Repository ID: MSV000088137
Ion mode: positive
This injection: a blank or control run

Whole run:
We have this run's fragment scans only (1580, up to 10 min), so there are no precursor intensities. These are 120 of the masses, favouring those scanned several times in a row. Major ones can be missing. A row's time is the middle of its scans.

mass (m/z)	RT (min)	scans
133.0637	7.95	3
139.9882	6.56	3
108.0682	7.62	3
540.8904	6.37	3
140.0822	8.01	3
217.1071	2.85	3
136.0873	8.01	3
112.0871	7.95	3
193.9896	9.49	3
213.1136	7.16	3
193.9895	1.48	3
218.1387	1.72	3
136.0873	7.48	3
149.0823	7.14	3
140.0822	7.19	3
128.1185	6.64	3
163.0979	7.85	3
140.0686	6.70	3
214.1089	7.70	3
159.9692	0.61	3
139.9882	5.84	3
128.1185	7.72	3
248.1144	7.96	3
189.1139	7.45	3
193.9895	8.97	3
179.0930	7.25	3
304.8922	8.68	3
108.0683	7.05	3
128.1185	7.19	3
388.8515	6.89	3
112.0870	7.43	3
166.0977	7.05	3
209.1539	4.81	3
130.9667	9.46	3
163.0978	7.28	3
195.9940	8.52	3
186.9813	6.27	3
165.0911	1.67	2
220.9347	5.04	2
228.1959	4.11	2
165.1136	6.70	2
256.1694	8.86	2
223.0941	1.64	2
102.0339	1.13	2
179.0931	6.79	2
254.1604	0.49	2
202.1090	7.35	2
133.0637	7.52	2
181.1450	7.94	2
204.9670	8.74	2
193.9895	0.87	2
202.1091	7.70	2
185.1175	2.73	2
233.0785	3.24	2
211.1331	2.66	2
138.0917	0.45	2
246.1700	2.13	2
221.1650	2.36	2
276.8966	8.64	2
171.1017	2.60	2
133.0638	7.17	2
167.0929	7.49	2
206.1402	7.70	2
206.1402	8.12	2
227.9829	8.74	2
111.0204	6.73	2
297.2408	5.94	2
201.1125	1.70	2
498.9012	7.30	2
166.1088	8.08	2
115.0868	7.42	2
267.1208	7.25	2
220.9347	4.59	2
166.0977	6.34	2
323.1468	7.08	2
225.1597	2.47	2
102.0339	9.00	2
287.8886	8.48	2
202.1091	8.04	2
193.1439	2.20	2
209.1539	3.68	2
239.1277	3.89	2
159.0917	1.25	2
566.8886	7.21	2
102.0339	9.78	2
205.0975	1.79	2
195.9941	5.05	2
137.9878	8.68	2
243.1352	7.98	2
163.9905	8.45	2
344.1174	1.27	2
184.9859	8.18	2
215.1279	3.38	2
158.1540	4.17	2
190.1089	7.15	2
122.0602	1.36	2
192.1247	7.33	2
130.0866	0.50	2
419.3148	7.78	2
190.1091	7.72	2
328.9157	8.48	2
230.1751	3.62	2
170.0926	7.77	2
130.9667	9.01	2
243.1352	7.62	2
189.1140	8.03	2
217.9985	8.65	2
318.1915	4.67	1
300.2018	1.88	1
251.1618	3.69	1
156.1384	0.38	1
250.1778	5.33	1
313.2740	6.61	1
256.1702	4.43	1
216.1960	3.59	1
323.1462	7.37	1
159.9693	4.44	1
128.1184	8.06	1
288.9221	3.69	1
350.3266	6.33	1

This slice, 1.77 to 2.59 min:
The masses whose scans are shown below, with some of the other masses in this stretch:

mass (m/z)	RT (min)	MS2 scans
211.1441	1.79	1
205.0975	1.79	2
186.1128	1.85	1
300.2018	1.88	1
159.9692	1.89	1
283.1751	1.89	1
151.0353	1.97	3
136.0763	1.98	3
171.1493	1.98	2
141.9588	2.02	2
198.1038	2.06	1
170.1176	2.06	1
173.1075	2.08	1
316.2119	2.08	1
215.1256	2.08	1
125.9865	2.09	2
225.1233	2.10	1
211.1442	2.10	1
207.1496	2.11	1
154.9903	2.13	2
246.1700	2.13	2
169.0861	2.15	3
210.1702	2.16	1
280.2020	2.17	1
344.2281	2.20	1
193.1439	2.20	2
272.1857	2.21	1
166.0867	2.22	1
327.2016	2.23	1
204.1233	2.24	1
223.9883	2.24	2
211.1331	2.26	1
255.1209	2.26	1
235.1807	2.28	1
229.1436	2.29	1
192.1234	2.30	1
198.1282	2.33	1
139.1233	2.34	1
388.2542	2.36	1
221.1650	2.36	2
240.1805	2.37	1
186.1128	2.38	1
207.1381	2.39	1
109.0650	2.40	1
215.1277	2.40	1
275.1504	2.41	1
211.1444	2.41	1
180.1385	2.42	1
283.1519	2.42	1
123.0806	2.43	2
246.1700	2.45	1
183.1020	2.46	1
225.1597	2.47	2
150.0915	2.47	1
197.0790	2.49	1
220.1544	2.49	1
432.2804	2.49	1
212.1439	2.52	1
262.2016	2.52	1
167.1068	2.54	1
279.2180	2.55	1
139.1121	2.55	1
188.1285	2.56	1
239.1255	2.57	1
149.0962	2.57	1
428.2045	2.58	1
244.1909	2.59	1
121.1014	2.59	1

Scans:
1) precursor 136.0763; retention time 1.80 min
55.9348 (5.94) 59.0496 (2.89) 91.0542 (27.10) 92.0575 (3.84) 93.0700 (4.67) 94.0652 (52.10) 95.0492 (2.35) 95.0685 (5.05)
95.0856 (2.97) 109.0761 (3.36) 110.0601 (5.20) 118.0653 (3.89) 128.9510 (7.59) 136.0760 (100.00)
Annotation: The ion is C8H10NO+. Estimated probability 1.00.
Peak assignments: 59.0496 = C3H7O+ | 91.0542 = C7H7+ | 93.0700 = C7H9+ | 94.0652 = C6H8N+ | 95.0492 = C6H7O+ | 110.0601 = C6H8NO+ | 118.0653 = C8H8N+ | 136.0760 = C8H10NO+ precursor

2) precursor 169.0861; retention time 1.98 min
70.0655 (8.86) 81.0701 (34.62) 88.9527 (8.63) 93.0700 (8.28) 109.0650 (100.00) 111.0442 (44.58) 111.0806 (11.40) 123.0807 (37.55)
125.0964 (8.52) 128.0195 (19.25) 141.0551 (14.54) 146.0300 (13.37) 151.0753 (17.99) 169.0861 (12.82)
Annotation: C9H13O3+; most likely C9H12O3 as [M+H]+. No structure assigned. Estimated probability 0.78.
Ranked candidates for C9H12O3 [M+H]+: 3-methyl-2-(3-oxobutyl)-2H-furan-5-one, CC(=O)CCC1OC(=O)C=C1C (0.13) | 3,5-dimethyl-5-(2-oxopropyl)furan-2-one, CC(=O)CC1(C)C=C(C)C(=O)O1 (0.05) | CC(=O)CCC1=C(C)COC1=O (in silico) (0.04) | something else (0.78)
Peak assignments: 81.0701 = C6H9+ | 93.0700 = C7H9+ | 109.0650 = C7H9O+ | 111.0442 = C6H7O2+ | 111.0806 = C7H11O+ | 123.0807 = C8H11O+ | 125.0964 = C8H13O+ | 141.0551 = C7H9O3+ | 151.0753 = C9H11O2+ | 169.0861 = C9H13O3+ precursor

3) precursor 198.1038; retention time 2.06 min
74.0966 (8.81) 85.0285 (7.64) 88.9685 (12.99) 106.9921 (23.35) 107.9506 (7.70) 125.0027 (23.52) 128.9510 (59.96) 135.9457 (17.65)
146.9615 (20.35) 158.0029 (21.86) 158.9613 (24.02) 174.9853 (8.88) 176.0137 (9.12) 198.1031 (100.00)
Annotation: No confident formula. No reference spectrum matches.

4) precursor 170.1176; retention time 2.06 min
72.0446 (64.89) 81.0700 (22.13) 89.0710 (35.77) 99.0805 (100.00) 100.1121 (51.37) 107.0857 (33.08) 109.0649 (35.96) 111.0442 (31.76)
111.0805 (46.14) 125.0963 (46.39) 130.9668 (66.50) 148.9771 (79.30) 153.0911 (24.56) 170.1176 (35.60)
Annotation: Ion formula probably C9H16NO2+. Estimated probability 0.88.
Peak assignments: 72.0446 = C3H6NO+ | 81.0700 = C6H9+ | 99.0805 = C6H11O+ | 100.1121 = C6H14N+ | 107.0857 = C8H11+ | 109.0649 = C7H9O+ | 111.0442 = C6H7O2+ | 111.0805 = C7H11O+ | 125.0963 = C8H13O+ | 153.0911 = C9H13O2+ | 170.1176 = C9H16NO2+ precursor

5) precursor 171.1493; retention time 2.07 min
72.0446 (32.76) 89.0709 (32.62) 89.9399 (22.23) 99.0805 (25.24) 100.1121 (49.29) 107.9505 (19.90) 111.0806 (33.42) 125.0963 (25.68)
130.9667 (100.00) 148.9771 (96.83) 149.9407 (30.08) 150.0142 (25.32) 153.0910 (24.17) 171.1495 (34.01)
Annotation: Ion formula probably C9H19N2O+. A better scan would help confirm this. Some main peaks are unassigned, so the spectrum may be mixed.

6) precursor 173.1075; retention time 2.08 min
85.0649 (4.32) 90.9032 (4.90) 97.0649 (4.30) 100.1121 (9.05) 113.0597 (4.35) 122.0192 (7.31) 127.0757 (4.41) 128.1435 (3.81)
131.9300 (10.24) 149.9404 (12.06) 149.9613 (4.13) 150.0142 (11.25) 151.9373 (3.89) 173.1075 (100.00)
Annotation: No confident formula. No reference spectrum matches.

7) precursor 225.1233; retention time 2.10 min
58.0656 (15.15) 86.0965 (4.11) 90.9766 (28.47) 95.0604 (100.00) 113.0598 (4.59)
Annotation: Ion formula probably C11H17N2O3+. Estimated probability 0.64.
Peak assignments: 58.0656 = C3H8N+ | 86.0965 = C5H12N+ | 95.0604 = C5H7N2+ | 113.0598 = C6H9O2+

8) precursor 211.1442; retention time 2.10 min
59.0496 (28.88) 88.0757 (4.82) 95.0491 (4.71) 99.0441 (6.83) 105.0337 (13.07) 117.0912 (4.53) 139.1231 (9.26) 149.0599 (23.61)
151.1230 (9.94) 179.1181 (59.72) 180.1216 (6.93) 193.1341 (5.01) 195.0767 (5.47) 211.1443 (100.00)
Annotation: C11H19N2O2+; most likely C11H18N2O2 as [M+H]+. No structure assigned. Estimated probability 0.78.
Peak assignments: 59.0496 = C3H7O+ | 88.0757 = C4H10NO+ | 95.0491 = C6H7O+ | 99.0441 = C5H7O2+ | 105.0337 = C7H5O+ | 117.0912 = C6H13O2+ | 139.1231 = C8H15N2+ | 151.1230 = C9H15N2+ | 179.1181 = C10H15N2O+ | 193.1341 = C11H17N2O+ | 211.1443 = C11H19N2O2+ precursor

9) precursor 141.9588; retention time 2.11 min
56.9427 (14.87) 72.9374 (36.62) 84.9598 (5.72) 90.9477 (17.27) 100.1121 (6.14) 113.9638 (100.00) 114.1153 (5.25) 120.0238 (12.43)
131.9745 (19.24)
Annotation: Reads as inorganic or metal-containing ion. Estimated probability 0.80.

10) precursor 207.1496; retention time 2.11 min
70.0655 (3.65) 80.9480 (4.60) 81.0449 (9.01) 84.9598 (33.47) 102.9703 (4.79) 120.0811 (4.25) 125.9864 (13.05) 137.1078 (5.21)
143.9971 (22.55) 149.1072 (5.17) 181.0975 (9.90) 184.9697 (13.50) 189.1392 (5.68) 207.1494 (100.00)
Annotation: Ion formula probably C12H19N2O+.

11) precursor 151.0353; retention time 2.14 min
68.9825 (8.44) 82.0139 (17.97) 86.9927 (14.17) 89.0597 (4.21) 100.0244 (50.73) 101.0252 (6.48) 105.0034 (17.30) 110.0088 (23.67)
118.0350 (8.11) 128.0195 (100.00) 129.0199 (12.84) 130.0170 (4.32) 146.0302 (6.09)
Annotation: Likely magnesium adduct ion: MgC5H7N2O2+. Estimated probability 0.79.

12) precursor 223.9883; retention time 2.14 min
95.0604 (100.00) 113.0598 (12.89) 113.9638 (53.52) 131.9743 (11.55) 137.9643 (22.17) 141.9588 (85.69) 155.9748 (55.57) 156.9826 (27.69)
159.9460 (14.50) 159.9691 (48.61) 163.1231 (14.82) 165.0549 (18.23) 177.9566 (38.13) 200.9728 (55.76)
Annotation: Reads as inorganic or metal-containing ion. Estimated probability 0.80.

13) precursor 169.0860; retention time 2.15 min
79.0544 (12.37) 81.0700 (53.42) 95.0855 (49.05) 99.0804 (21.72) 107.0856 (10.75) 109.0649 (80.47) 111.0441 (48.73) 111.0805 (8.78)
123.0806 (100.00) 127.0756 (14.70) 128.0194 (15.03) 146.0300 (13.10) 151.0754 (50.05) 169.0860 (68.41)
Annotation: The ion is C9H13O3+. Estimated probability 1.00.
Ranked candidates for C9H12O3 [M+H]+: 3-methyl-2-(3-oxobutyl)-2H-furan-5-one, CC(=O)CCC1OC(=O)C=C1C (0.16) | Epoxyoxophorone, CC1(C)CC(=O)C2OC2(C)C1=O (0.04) | 2-(3-oxobutyl)cyclopentane-1,3-dione, CC(=O)CCC1C(=O)CCC1=O (0.03) | CC(=O)CCC1=C(C)COC1=O (in silico) (0.03) | something else (0.74)
Peak assignments: 79.0544 = C6H7+ | 81.0700 = C6H9+ | 95.0855 = C7H11+ | 99.0804 = C6H11O+ | 107.0856 = C8H11+ | 109.0649 = C7H9O+ | 111.0441 = C6H7O2+ | 111.0805 = C7H11O+ | 123.0806 = C8H11O+ | 127.0756 = C7H11O2+ | 151.0754 = C9H11O2+ | 169.0860 = C9H13O3+ precursor

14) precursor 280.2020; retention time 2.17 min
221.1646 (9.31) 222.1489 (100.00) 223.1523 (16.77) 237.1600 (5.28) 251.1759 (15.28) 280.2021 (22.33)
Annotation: Ion formula probably C15H26N3O2+. Estimated probability 0.61.
Peak assignments: 221.1646 = C13H21N2O+ | 222.1489 = C13H20NO2+ | 237.1600 = C13H21N2O2+ | 251.1759 = C14H23N2O2+ | 280.2021 = C15H26N3O2+ precursor

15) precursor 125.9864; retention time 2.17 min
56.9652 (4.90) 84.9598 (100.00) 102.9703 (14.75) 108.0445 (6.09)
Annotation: Likely calcium adduct ion: CaC3H4NO2+. Estimated probability 0.65.

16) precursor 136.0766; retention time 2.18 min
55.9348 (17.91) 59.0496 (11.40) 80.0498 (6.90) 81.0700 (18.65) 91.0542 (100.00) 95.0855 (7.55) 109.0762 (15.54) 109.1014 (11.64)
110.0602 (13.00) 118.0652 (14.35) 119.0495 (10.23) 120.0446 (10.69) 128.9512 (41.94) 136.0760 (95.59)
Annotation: The ion is C8H10NO+. Estimated probability 1.00.
Peak assignments: 59.0496 = C3H7O+ | 80.0498 = C5H6N+ | 81.0700 = C6H9+ | 91.0542 = C7H7+ | 110.0602 = C6H8NO+ | 118.0652 = C8H8N+ | 119.0495 = C8H7O+ | 120.0446 = C7H6NO+ | 136.0760 = C8H10NO+ precursor

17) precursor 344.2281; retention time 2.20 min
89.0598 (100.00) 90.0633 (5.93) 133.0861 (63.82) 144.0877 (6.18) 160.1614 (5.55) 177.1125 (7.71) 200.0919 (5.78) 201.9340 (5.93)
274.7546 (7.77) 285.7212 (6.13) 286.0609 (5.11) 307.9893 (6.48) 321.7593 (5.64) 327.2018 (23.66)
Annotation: [M+NH4]+ of C14H30O8, probably heptaethylene glycol, OCCOCCOCCOCCOCCOCCOCCO. A better scan would help confirm this. Estimated probability 0.88.
Ranked candidates for C14H30O8 [M+NH4]+: heptaethylene glycol, OCCOCCOCCOCCOCCOCCOCCO (0.88) | something else (0.12)
Peak assignments: 89.0598 = C4H9O2+ (*CCOCCO) | 133.0861 = C6H13O3+ (*CCOCCOCCO) | 177.1125 = C8H17O4+ (*CCOCCOCCOCCO) | 327.2018 = C14H31O8+

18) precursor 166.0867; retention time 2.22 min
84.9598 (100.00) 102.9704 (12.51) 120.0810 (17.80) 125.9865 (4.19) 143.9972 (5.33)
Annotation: The ion is C9H12NO2+. Some main peaks are unassigned, so the spectrum may be mixed.

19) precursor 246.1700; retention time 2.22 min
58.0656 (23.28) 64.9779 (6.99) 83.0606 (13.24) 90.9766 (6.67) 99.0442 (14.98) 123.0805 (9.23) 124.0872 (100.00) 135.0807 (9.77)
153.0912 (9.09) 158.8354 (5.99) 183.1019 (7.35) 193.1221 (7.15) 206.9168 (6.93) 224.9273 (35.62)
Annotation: The ion is C12H24NO4+. A better scan would help confirm this.

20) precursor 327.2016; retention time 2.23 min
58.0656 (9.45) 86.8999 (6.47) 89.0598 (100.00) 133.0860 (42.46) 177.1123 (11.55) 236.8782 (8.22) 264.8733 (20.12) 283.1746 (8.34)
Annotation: Comes out with scan 17, and together they fit one molecule, C14H30O8, as [M+NH4]+ there and [M+H]+ here. Best structure, with high confidence: heptaethylene glycol, OCCOCCOCCOCCOCCOCCOCCO (C14H30O8, [M+H]+). Estimated probability 0.92.
Ranked candidates for C14H30O8 [M+H]+: heptaethylene glycol, OCCOCCOCCOCCOCCOCCOCCO (0.92) | something else (0.08)
Peak assignments: 89.0598 = C4H9O2+ (*CCOCCO) | 133.0860 = C6H13O3+ (*CCOCCOCCO) | 177.1123 = C8H17O4+ (*CCOCCOCCOCCO) | 283.1746 = C12H27O7+

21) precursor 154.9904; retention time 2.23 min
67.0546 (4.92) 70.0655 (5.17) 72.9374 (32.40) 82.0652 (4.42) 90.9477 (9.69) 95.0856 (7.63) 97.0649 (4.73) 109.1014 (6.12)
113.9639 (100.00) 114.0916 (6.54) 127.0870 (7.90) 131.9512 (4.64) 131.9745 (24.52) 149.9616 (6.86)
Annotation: Reads as inorganic or metal-containing ion. Estimated probability 0.80.

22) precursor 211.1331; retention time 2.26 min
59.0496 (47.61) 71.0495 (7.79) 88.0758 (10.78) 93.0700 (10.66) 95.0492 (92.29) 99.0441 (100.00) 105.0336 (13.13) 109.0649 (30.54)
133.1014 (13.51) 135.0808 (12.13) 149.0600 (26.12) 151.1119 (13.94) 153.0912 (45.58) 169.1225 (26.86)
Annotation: The ion is C12H19O3+. Estimated probability 1.00.
Peak assignments: 59.0496 = C3H7O+ | 71.0495 = C4H7O+ | 93.0700 = C7H9+ | 95.0492 = C6H7O+ | 99.0441 = C5H7O2+ | 105.0336 = C7H5O+ | 109.0649 = C7H9O+ | 133.1014 = C10H13+ | 135.0808 = C9H11O+ | 149.0600 = C9H9O2+ | 151.1119 = C10H15O+ | 153.0912 = C9H13O2+ | 169.1225 = C10H17O2+

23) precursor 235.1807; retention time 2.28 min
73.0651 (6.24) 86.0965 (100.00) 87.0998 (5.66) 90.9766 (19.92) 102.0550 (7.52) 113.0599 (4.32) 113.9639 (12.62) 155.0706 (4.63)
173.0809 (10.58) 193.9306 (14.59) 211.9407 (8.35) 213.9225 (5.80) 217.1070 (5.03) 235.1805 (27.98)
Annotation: Ion formula probably C14H23N2O+. The call may need more than this one scan. Estimated probability 0.80.
Peak assignments: 73.0651 = C4H9O+ | 86.0965 = C5H12N+ | 235.1805 = C14H23N2O+ precursor

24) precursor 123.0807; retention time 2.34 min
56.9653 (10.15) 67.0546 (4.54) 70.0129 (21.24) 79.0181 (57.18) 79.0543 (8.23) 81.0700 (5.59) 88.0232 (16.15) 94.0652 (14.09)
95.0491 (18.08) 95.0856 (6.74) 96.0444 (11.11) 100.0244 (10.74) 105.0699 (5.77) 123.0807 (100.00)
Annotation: C8H11O+; most likely C8H10O as [M+H]+. No structure assigned. Estimated probability 0.95.
Peak assignments: 67.0546 = C5H7+ | 79.0181 = C5H3O+ | 79.0543 = C6H7+ | 81.0700 = C6H9+ | 95.0491 = C6H7O+ | 95.0856 = C7H11+ | 105.0699 = C8H9+ | 123.0807 = C8H11O+ precursor

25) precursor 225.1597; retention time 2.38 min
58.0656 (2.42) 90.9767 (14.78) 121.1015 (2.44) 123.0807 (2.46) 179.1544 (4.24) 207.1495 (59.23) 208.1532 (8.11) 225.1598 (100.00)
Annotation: The ion is C12H21N2O2+. Estimated probability 0.99.
Peak assignments: 58.0656 = C3H8N+ | 121.1015 = C9H13+ | 123.0807 = C8H11O+ | 179.1544 = C11H19N2+ | 207.1495 = C12H19N2O+ | 225.1598 = C12H21N2O2+ precursor

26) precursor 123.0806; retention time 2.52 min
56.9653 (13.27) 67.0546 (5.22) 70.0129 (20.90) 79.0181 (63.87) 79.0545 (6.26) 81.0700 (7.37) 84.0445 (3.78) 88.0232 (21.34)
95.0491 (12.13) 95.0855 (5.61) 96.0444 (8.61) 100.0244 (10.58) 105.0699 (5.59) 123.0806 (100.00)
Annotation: C8H11O+; most likely C8H10O as [M+H]+. No structure assigned. Estimated probability 0.97.
Peak assignments: 67.0546 = C5H7+ | 79.0181 = C5H3O+ | 79.0545 = C6H7+ | 81.0700 = C6H9+ | 95.0491 = C6H7O+ | 95.0855 = C7H11+ | 105.0699 = C8H9+ | 123.0806 = C8H11O+ precursor

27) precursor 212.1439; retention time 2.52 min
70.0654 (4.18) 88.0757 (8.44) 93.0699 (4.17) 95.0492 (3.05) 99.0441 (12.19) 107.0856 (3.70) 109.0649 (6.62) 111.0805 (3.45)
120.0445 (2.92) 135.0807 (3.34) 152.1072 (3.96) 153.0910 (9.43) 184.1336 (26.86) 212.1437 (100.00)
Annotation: Fragments with one fitting formula: 107.0856 C8H11+, 93.0699 C7H9+. No confident formula. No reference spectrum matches.

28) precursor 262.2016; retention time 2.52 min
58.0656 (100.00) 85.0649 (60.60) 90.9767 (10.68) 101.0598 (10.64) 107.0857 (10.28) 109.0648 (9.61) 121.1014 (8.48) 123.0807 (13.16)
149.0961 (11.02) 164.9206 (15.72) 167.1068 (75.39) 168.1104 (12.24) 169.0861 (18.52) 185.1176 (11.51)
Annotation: The ion is C13H28NO4+. Estimated probability 0.93.
Peak assignments: 85.0649 = C5H9O+ | 101.0598 = C5H9O2+ | 107.0857 = C8H11+ | 109.0648 = C7H9O+ | 121.1014 = C9H13+ | 123.0807 = C8H11O+ | 149.0961 = C10H13O+ | 167.1068 = C10H15O2+ | 185.1176 = C10H17O3+

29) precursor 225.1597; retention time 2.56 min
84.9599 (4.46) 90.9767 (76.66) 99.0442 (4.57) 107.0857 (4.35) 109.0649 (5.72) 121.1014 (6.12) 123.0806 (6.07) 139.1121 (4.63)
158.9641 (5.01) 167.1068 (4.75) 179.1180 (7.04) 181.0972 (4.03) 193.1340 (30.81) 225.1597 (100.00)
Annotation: The ion is C12H21N2O2+. A better scan would help confirm this.

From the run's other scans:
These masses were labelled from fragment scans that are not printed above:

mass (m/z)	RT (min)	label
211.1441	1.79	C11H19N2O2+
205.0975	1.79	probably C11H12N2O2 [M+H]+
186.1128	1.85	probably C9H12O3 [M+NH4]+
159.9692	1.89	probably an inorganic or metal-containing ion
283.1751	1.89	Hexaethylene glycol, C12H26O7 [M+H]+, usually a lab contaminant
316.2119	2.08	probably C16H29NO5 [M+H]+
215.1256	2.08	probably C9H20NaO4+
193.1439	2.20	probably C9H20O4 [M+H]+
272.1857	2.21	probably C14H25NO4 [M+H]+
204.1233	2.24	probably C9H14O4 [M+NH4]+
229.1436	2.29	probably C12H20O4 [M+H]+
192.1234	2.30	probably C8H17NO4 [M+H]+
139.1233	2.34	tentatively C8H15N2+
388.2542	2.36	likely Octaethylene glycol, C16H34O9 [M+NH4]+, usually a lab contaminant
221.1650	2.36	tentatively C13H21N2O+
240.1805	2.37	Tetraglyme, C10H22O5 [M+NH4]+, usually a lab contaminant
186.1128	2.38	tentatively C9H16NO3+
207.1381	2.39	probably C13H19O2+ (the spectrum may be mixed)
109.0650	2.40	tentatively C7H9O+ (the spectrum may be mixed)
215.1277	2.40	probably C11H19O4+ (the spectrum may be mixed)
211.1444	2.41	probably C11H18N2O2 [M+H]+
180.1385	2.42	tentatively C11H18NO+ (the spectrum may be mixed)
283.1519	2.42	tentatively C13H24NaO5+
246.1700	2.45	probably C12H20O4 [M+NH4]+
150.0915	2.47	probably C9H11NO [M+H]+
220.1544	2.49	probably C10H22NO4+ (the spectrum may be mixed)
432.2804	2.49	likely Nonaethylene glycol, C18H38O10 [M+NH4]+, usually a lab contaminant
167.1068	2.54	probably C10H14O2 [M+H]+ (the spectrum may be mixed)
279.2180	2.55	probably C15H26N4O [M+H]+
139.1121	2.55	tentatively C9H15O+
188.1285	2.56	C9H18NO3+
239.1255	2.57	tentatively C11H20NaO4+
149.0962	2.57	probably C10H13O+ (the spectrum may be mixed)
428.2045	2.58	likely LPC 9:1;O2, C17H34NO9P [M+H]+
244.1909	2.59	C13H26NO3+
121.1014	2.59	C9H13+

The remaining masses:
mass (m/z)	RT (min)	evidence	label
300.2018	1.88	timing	probably [M+NH4]+ of the molecule that gives 283.1751 (Hexaethylene glycol), usually a lab contaminant
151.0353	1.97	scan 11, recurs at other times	probably a magnesium adduct ion (perhaps background, or a peak's tail)
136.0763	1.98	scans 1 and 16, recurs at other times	C8H10NO+ (perhaps background, or a peak's tail)
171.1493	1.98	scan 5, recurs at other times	tentatively C9H19N2O+ (the spectrum may be mixed) (perhaps background, or a peak's tail)
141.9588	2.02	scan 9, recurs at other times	probably an inorganic or metal-containing ion (perhaps background, or a peak's tail)
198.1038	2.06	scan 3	unknown
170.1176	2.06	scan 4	tentatively C9H16NO2+
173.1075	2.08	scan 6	unknown
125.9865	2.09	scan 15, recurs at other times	probably a calcium adduct ion (perhaps background, or a peak's tail)
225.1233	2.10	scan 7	tentatively C11H17N2O3+
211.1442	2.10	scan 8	probably C11H18N2O2 [M+H]+
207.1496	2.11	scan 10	tentatively C12H19N2O+
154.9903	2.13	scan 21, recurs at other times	probably an inorganic or metal-containing ion (perhaps background, or a peak's tail)
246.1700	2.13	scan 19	probably C12H24NO4+
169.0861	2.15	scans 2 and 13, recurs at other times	probably C9H12O3 [M+H]+ (perhaps background, or a peak's tail)
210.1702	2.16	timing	probably [M+NH4]+ of the molecule that gives 193.1439 (C9H20O4)
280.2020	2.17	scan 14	tentatively C15H26N3O2+
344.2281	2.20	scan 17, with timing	probably [M+NH4]+ of the molecule that gives 327.2016 (heptaethylene glycol), usually a lab contaminant
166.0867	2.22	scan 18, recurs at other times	probably C9H12NO2+ (the spectrum may be mixed) (perhaps background, or a peak's tail)
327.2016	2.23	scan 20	heptaethylene glycol, C14H30O8 [M+H]+, usually a lab contaminant
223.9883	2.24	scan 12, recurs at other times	probably an inorganic or metal-containing ion (perhaps background, or a peak's tail)
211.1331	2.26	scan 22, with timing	probably [M+H-H2O]+ of the molecule that gives 229.1436 (C12H20O4)
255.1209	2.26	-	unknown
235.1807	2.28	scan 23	tentatively C14H23N2O+
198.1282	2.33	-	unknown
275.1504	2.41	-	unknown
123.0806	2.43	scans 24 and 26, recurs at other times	probably C8H10O [M+H]+ (perhaps background, or a peak's tail)
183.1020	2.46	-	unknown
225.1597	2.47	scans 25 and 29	C12H21N2O2+
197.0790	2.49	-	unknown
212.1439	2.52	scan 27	unknown
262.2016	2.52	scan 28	C13H28NO4+

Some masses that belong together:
- At 1.89 min, 2 masses probably come from one molecule, Hexaethylene glycol (C12H26O7), usually a lab contaminant: 283.1751 [M+H]+ and 300.2018 [M+NH4]+.
- At 2.20 min, 2 masses probably come from one molecule, C9H20O4: 193.1439 [M+H]+ and 210.1702 [M+NH4]+.
- At 2.23 min, 2 masses probably come from one molecule, heptaethylene glycol (C14H30O8), usually a lab contaminant: 327.2016 [M+H]+ and 344.2281 [M+NH4]+.
- At 2.29 min, 2 masses probably come from one molecule, C12H20O4: 229.1436 [M+H]+ and 211.1331 [M+H-H2O]+.